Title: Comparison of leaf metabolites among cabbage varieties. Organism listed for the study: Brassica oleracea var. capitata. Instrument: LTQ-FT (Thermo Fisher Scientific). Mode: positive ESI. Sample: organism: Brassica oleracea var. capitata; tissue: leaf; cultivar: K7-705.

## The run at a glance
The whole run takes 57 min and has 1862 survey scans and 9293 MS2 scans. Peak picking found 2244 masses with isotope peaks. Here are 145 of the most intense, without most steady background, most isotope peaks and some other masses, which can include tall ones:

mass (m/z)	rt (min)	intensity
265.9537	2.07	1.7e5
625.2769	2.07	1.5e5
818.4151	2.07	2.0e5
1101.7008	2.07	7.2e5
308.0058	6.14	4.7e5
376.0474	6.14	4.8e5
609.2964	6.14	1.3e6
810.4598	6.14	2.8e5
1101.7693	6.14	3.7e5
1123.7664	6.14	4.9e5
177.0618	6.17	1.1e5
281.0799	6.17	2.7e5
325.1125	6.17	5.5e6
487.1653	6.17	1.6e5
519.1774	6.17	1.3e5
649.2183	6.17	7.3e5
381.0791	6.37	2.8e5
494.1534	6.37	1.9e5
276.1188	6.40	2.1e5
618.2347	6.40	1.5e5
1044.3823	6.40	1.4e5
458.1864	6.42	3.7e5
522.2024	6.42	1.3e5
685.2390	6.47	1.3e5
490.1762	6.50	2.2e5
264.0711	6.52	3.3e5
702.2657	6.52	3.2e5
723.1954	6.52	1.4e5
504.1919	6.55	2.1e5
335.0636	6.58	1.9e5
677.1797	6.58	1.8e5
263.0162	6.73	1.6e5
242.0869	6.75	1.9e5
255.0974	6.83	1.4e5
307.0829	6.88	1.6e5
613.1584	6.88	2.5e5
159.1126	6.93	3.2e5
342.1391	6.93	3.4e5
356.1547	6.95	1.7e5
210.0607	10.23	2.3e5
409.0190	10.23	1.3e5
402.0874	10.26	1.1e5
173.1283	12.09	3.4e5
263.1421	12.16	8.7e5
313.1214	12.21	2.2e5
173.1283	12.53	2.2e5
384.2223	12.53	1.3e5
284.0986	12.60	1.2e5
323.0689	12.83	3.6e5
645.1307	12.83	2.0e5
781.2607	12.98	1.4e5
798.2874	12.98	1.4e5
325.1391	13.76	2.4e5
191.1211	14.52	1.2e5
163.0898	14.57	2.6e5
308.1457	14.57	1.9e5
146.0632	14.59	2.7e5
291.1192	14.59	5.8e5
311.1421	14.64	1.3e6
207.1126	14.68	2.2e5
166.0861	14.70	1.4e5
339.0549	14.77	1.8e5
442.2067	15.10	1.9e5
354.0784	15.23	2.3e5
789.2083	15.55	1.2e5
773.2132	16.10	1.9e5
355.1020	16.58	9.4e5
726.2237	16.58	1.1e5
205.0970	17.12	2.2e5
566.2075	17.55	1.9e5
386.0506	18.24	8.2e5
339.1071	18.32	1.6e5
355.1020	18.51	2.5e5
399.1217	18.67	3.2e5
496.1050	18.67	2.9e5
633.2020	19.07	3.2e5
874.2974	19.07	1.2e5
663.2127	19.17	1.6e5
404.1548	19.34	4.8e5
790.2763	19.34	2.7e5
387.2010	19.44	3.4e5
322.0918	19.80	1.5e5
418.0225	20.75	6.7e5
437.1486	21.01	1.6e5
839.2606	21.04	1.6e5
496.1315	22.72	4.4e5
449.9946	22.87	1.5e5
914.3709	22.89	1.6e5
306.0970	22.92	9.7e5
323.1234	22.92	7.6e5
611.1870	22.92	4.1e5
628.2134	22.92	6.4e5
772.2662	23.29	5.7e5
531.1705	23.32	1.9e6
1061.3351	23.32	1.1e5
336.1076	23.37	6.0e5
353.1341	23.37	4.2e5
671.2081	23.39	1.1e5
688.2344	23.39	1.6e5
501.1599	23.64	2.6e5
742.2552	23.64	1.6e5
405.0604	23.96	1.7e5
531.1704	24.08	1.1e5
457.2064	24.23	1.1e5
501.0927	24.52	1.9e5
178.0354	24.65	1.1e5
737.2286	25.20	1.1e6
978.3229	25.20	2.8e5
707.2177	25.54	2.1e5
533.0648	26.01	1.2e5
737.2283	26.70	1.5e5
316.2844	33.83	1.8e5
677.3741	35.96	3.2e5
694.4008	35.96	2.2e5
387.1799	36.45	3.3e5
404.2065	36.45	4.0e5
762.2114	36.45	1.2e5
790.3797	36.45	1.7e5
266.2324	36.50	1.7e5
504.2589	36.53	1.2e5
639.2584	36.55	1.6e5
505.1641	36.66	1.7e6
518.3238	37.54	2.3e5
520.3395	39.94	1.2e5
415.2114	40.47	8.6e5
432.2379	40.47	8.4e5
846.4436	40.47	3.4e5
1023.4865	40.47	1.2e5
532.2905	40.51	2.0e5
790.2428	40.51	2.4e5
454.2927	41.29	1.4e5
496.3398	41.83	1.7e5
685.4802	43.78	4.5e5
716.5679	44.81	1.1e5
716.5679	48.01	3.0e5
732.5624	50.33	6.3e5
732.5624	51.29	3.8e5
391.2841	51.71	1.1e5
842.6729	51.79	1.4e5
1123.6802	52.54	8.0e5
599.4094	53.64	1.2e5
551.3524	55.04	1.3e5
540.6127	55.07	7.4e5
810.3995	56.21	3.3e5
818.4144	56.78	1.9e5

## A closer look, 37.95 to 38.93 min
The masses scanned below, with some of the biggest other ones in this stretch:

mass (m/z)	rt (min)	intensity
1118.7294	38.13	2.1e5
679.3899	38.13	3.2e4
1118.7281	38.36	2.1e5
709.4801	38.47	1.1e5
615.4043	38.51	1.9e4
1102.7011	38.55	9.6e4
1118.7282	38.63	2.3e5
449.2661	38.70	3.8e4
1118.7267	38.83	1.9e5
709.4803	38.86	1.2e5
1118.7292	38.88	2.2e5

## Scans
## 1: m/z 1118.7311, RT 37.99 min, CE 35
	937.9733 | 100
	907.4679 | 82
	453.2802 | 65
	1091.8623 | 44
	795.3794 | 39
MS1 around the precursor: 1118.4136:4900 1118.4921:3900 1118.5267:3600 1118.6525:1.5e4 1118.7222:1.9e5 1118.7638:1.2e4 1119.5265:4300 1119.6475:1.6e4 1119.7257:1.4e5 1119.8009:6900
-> Best ion formula, uncertain: C60H96N9O11+. Another ion of the same compound would help confirm this. Much of the strong signal is not assigned to this ion.

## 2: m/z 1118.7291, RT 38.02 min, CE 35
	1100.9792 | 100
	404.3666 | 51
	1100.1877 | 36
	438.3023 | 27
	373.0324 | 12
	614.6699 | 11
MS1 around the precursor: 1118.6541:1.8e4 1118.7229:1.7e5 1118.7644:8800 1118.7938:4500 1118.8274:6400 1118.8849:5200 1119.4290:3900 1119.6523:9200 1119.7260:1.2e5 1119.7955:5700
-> Best ion formula, uncertain: C60H96N9O11+. Another ion of the same compound would help confirm this. Much of the strong signal is not assigned to this ion.

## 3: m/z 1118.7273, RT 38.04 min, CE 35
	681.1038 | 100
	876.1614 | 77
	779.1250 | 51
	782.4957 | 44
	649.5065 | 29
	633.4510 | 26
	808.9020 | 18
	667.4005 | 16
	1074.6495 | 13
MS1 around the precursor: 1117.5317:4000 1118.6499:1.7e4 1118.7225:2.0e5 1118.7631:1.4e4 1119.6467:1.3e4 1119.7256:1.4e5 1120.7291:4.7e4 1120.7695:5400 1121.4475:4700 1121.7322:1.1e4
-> Best ion formula, uncertain: C60H96N9O11+. Another ion of the same compound would help confirm this. Much of the strong signal is not assigned to this ion.

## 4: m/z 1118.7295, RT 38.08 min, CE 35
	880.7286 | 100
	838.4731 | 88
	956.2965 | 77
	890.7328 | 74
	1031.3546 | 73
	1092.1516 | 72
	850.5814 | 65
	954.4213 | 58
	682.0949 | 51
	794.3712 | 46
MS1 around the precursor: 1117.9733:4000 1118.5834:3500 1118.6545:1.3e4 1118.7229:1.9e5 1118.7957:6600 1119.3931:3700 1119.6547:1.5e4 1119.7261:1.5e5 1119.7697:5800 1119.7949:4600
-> Best ion formula, uncertain: C60H96N9O11+. Another ion of the same compound would help confirm this.
Peak formulas, by exact mass: 794.3712 C39H52N7O11+; 838.4731 C43H64N7O10+

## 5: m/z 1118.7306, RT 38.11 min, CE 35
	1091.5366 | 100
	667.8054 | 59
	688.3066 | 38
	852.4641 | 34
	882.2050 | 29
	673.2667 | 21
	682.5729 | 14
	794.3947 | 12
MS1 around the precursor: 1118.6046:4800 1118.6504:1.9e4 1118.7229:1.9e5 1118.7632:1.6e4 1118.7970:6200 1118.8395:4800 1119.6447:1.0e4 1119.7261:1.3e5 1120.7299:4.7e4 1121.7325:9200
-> Best ion formula, uncertain: C60H96N9O11+. Another ion of the same compound would help confirm this. Much of the strong signal is not assigned to this ion.

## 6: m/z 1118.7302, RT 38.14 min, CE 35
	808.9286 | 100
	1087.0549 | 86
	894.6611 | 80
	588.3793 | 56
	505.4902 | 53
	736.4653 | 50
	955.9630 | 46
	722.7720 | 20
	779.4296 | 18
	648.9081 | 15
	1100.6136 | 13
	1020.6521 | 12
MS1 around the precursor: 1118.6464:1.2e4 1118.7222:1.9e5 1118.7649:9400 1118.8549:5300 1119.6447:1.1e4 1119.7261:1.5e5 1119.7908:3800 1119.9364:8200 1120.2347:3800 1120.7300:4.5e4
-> Best ion formula, uncertain: C60H96N9O11+. Another ion of the same compound would help confirm this. Much of the strong signal is not assigned to this ion.

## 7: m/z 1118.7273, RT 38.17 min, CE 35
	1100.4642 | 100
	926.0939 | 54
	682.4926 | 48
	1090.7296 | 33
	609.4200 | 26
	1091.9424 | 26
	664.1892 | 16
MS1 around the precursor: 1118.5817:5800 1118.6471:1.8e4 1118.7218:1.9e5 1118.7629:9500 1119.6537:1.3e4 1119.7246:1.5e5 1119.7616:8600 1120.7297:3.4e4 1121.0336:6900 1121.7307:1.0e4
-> Best ion formula, uncertain: C60H96N9O11+. Another ion of the same compound would help confirm this. Much of the strong signal is not assigned to this ion.

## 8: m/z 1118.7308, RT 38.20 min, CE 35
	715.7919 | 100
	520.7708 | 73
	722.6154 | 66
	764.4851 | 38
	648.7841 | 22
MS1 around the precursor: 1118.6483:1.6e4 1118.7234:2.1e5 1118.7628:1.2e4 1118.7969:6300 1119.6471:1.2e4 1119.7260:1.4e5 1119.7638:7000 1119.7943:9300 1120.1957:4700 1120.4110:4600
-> Best ion formula, uncertain: C60H96N9O11+. Another ion of the same compound would help confirm this. Much of the strong signal is not assigned to this ion.

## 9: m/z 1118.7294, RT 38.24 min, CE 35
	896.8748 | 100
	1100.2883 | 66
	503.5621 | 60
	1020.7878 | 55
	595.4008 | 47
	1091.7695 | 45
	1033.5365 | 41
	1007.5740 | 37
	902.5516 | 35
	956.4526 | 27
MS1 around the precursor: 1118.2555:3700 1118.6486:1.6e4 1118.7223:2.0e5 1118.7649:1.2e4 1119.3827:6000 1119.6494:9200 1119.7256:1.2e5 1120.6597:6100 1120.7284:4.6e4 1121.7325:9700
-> Best ion formula, uncertain: C60H96N9O11+. Another ion of the same compound would help confirm this. Much of the strong signal is not assigned to this ion.

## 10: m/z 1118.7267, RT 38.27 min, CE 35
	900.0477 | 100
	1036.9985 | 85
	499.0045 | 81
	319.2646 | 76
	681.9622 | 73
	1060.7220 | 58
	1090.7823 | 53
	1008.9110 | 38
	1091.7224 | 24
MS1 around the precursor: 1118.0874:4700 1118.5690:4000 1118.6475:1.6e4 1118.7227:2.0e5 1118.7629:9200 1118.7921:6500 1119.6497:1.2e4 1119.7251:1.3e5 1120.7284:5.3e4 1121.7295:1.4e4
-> Best ion formula, uncertain: C60H96N9O11+. Another ion of the same compound would help confirm this. Much of the strong signal is not assigned to this ion.

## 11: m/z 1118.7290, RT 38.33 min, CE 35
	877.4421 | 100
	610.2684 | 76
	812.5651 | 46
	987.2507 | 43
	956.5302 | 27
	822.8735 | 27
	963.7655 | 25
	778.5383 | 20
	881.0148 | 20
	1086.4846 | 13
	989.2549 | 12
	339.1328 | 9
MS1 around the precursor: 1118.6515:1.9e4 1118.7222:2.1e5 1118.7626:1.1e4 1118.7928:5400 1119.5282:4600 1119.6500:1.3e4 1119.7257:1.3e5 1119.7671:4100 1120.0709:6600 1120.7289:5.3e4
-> Best ion formula, uncertain: C60H96N9O11+. Another ion of the same compound would help confirm this. Much of the strong signal is not assigned to this ion.

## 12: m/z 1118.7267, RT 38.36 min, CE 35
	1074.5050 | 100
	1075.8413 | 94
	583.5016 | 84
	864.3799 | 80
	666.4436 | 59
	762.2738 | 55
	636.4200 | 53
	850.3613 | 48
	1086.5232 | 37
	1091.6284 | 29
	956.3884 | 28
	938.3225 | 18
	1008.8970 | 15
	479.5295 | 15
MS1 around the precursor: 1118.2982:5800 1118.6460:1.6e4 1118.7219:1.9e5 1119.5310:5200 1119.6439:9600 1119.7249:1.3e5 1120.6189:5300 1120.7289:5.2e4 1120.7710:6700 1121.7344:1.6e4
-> Best ion formula, uncertain: C60H96N9O11+. Another ion of the same compound would help confirm this. Much of the strong signal is not assigned to this ion.

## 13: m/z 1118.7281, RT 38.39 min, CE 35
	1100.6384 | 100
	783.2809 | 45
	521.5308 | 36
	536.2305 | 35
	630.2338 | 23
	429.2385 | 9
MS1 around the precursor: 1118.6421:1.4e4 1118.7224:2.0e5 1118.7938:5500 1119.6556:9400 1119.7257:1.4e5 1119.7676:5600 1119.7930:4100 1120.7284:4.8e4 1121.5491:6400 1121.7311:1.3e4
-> Best ion formula, uncertain: C60H96N9O11+. Another ion of the same compound would help confirm this. Much of the strong signal is not assigned to this ion.

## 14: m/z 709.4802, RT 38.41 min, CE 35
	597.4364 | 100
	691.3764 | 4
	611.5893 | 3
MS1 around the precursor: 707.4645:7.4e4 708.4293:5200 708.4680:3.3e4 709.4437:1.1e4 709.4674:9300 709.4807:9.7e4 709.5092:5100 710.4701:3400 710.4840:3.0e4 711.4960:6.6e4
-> Best ion formula, uncertain: C40H70O8P+. A better scan would help confirm this.

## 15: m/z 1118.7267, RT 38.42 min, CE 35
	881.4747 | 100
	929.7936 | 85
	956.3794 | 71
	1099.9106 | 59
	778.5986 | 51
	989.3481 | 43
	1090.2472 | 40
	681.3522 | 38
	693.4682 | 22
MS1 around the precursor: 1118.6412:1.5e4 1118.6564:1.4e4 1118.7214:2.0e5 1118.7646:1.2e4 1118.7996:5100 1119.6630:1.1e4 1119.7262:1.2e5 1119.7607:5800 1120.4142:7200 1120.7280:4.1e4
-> Best ion formula, uncertain: C60H96N9O11+. Another ion of the same compound would help confirm this. Much of the strong signal is not assigned to this ion.

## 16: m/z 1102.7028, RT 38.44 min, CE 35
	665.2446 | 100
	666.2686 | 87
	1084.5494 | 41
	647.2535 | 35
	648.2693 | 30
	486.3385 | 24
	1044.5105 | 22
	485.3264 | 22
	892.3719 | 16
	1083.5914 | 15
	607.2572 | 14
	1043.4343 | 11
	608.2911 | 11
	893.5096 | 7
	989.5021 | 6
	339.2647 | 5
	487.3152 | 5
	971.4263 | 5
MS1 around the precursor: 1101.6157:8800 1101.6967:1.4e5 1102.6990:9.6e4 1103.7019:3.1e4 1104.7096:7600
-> [M+H]+ of C60H92N8O11; a weak lead is Aureobasidin A, CCC(C)C1NC(=O)C2CCCN2C(=O)C(Cc2ccccc2)N(C)C(=O)C(Cc2ccccc2)NC(=O)C(C(C)C)N(C)C(=O)C(C(C)CC)OC(=O)C(C(C)(C)O)N(C)C(=O)C(CC(C)C)NC(=O)C(C(C)C)N(C)C1=O or something close to it. The selected precursor is its M+1 isotope peak.

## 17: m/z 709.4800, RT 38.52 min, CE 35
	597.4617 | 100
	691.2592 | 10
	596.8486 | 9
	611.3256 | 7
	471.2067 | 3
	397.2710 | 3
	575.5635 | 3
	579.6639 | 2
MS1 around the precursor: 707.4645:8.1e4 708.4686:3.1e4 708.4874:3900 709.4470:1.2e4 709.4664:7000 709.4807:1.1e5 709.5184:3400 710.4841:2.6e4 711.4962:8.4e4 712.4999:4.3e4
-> Best ion formula, uncertain: C40H70O8P+. A better scan would help confirm this.
Candidates for C40H69O8P [M+H]+, with the chance of each: 11% CCC=CCC=CCC=CCCCCCCCCCC(=O)OC(COC(=O)CCCCCCCC=CCC=CCCC)COP(=O)(O)OC; 7% CCC=CCC=CCC=CCC=CCCCCCCCCC(=O)OC(COC(=O)CCCCCCCC=CCCCC)COP(=O)(O)OC; 7% CCC=CCC=CCC=CCCCCCCCC(=O)OC(COC(=O)CCCCCCCC=CCC=CCCCCC)COP(=O)(O)OC; 6% CCC=CCC=CCC=CCC=CCCCCCCC(=O)OC(COC(=O)CCCCCCCC=CCCCCCC)COP(=O)(O)OC; 5% CCC=CCC=CCC=CCCCCCC(=O)OC(COC(=O)CCCCCCCCCC=CCC=CCCCCC)COP(=O)(O)OC; 64% not listed
Peak formulas, by exact mass: 597.4617 C35H66O5P+

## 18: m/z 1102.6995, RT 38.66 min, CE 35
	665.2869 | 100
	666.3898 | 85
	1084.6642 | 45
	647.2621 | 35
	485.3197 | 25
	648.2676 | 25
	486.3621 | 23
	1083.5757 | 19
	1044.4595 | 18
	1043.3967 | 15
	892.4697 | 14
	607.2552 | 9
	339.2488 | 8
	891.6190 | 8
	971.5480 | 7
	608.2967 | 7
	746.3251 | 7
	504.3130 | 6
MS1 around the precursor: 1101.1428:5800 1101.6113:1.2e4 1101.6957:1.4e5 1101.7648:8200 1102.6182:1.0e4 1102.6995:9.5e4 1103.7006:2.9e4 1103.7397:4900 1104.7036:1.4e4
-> [M+H]+ of C60H92N8O11; a weak lead is Aureobasidin A, CCC(C)C1NC(=O)C2CCCN2C(=O)C(Cc2ccccc2)N(C)C(=O)C(Cc2ccccc2)NC(=O)C(C(C)C)N(C)C(=O)C(C(C)CC)OC(=O)C(C(C)(C)O)N(C)C(=O)C(CC(C)C)NC(=O)C(C(C)C)N(C)C1=O or something close to it. The selected precursor is its M+1 isotope peak.

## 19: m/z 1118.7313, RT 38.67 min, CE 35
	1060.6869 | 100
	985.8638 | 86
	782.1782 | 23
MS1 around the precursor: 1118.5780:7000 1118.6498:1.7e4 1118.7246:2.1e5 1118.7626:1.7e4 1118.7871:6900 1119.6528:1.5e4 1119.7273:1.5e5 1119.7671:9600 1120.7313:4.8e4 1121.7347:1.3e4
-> Best ion formula, uncertain: C60H96N9O11+. Another ion of the same compound would help confirm this. Much of the strong signal is not assigned to this ion.

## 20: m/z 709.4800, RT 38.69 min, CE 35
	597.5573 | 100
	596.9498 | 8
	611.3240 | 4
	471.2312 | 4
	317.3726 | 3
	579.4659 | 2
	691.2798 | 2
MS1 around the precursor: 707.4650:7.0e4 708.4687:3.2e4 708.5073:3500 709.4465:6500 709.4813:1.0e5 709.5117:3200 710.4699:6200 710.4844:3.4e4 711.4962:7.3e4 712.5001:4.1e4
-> Best ion formula, uncertain: C40H70O8P+. A better scan would help confirm this. Much of the strong signal is not assigned to this ion.

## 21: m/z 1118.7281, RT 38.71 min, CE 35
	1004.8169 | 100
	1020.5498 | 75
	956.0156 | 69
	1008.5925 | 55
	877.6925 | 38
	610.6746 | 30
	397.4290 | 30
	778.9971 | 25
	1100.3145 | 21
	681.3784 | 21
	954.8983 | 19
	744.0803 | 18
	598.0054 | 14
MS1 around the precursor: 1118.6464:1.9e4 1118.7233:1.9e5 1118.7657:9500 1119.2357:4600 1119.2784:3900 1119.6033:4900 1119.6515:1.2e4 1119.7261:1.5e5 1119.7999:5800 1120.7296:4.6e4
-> Best ion formula, uncertain: C60H96N9O11+. Another ion of the same compound would help confirm this. Much of the strong signal is not assigned to this ion.

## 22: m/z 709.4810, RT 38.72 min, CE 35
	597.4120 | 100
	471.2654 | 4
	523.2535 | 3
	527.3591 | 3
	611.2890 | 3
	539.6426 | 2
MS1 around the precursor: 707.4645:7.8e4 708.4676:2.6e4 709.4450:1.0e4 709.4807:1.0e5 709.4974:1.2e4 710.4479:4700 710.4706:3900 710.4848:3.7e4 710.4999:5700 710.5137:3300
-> Best ion formula, uncertain: C40H70O8P+. A better scan would help confirm this.

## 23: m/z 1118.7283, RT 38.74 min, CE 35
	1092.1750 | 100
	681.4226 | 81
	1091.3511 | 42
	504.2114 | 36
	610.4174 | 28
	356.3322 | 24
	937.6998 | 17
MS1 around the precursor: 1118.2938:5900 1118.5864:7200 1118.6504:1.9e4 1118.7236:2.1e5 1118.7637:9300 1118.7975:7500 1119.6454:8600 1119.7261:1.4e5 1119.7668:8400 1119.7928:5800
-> Best ion formula, uncertain: C60H96N9O11+. Another ion of the same compound would help confirm this. Much of the strong signal is not assigned to this ion.

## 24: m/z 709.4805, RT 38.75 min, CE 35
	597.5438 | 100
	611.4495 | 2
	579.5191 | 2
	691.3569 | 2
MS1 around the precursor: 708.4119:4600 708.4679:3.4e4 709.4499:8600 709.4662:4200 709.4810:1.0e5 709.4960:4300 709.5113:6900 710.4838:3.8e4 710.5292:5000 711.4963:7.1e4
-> Best ion formula, uncertain: C40H70O8P+. A better scan would help confirm this. Much of the strong signal is not assigned to this ion.

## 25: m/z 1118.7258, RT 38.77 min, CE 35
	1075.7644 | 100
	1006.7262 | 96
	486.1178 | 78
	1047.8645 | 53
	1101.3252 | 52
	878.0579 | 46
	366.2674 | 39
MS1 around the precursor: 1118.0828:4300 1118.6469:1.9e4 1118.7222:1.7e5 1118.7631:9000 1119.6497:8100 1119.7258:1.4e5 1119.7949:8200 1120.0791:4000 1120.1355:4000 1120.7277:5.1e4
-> Best ion formula, uncertain: C60H96N9O11+. Another ion of the same compound would help confirm this. Much of the strong signal is not assigned to this ion.

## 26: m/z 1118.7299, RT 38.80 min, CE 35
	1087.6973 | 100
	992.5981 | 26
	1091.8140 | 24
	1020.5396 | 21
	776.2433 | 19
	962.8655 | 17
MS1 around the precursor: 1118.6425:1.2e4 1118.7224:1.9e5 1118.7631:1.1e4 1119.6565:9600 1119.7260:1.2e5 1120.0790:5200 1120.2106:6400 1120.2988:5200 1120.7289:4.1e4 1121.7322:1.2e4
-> Best ion formula, uncertain: C60H96N9O11+. Another ion of the same compound would help confirm this.

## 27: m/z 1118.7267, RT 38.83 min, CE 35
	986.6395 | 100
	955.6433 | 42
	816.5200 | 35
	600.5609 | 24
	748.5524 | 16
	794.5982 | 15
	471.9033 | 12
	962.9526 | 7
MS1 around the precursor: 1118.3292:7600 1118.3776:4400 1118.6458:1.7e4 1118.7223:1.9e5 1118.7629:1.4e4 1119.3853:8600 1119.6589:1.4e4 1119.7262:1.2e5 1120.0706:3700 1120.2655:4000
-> Best ion formula, uncertain: C60H96N9O11+. Another ion of the same compound would help confirm this.

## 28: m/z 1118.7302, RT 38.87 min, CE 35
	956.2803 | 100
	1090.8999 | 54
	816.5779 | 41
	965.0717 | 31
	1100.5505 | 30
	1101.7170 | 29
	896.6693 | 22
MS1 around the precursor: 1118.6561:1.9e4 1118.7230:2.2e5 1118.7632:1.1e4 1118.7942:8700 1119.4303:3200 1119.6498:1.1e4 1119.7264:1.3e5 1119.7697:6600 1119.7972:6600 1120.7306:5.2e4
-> Best ion formula, uncertain: C60H96N9O11+. Another ion of the same compound would help confirm this. Much of the strong signal is not assigned to this ion.

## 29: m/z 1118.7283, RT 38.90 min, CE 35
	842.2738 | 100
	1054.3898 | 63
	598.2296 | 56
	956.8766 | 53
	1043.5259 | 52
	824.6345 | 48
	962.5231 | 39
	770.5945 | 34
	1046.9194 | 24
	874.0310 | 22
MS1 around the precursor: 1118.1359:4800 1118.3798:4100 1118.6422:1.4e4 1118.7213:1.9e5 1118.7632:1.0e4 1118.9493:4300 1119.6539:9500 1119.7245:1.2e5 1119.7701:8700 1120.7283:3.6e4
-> Best ion formula, uncertain: C60H96N9O11+. Another ion of the same compound would help confirm this. Much of the strong signal is not assigned to this ion.

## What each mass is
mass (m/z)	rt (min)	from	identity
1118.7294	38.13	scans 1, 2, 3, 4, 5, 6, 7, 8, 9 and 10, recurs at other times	tentatively C60H96N9O11+ (the spectrum may be mixed) (perhaps background, or a peak's tail)
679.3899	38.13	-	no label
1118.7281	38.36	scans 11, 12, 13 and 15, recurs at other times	tentatively C60H96N9O11+ (the spectrum may be mixed) (perhaps background, or a peak's tail)
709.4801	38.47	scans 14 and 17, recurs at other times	tentatively C40H70O8P+ (perhaps background, or a peak's tail)
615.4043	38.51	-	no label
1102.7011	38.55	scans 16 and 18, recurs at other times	perhaps an isotope peak of C60H93N8O11+ (perhaps background, or a peak's tail)
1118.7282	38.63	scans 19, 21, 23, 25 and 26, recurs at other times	tentatively C60H96N9O11+ (the spectrum may be mixed) (perhaps background, or a peak's tail)
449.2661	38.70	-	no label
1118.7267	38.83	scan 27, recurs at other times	tentatively C60H96N9O11+ (perhaps background, or a peak's tail)
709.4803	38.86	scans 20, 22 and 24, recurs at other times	tentatively C40H70O8P+ (the spectrum may be mixed) (perhaps background, or a peak's tail)
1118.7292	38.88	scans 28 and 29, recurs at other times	tentatively C60H96N9O11+ (the spectrum may be mixed) (perhaps background, or a peak's tail)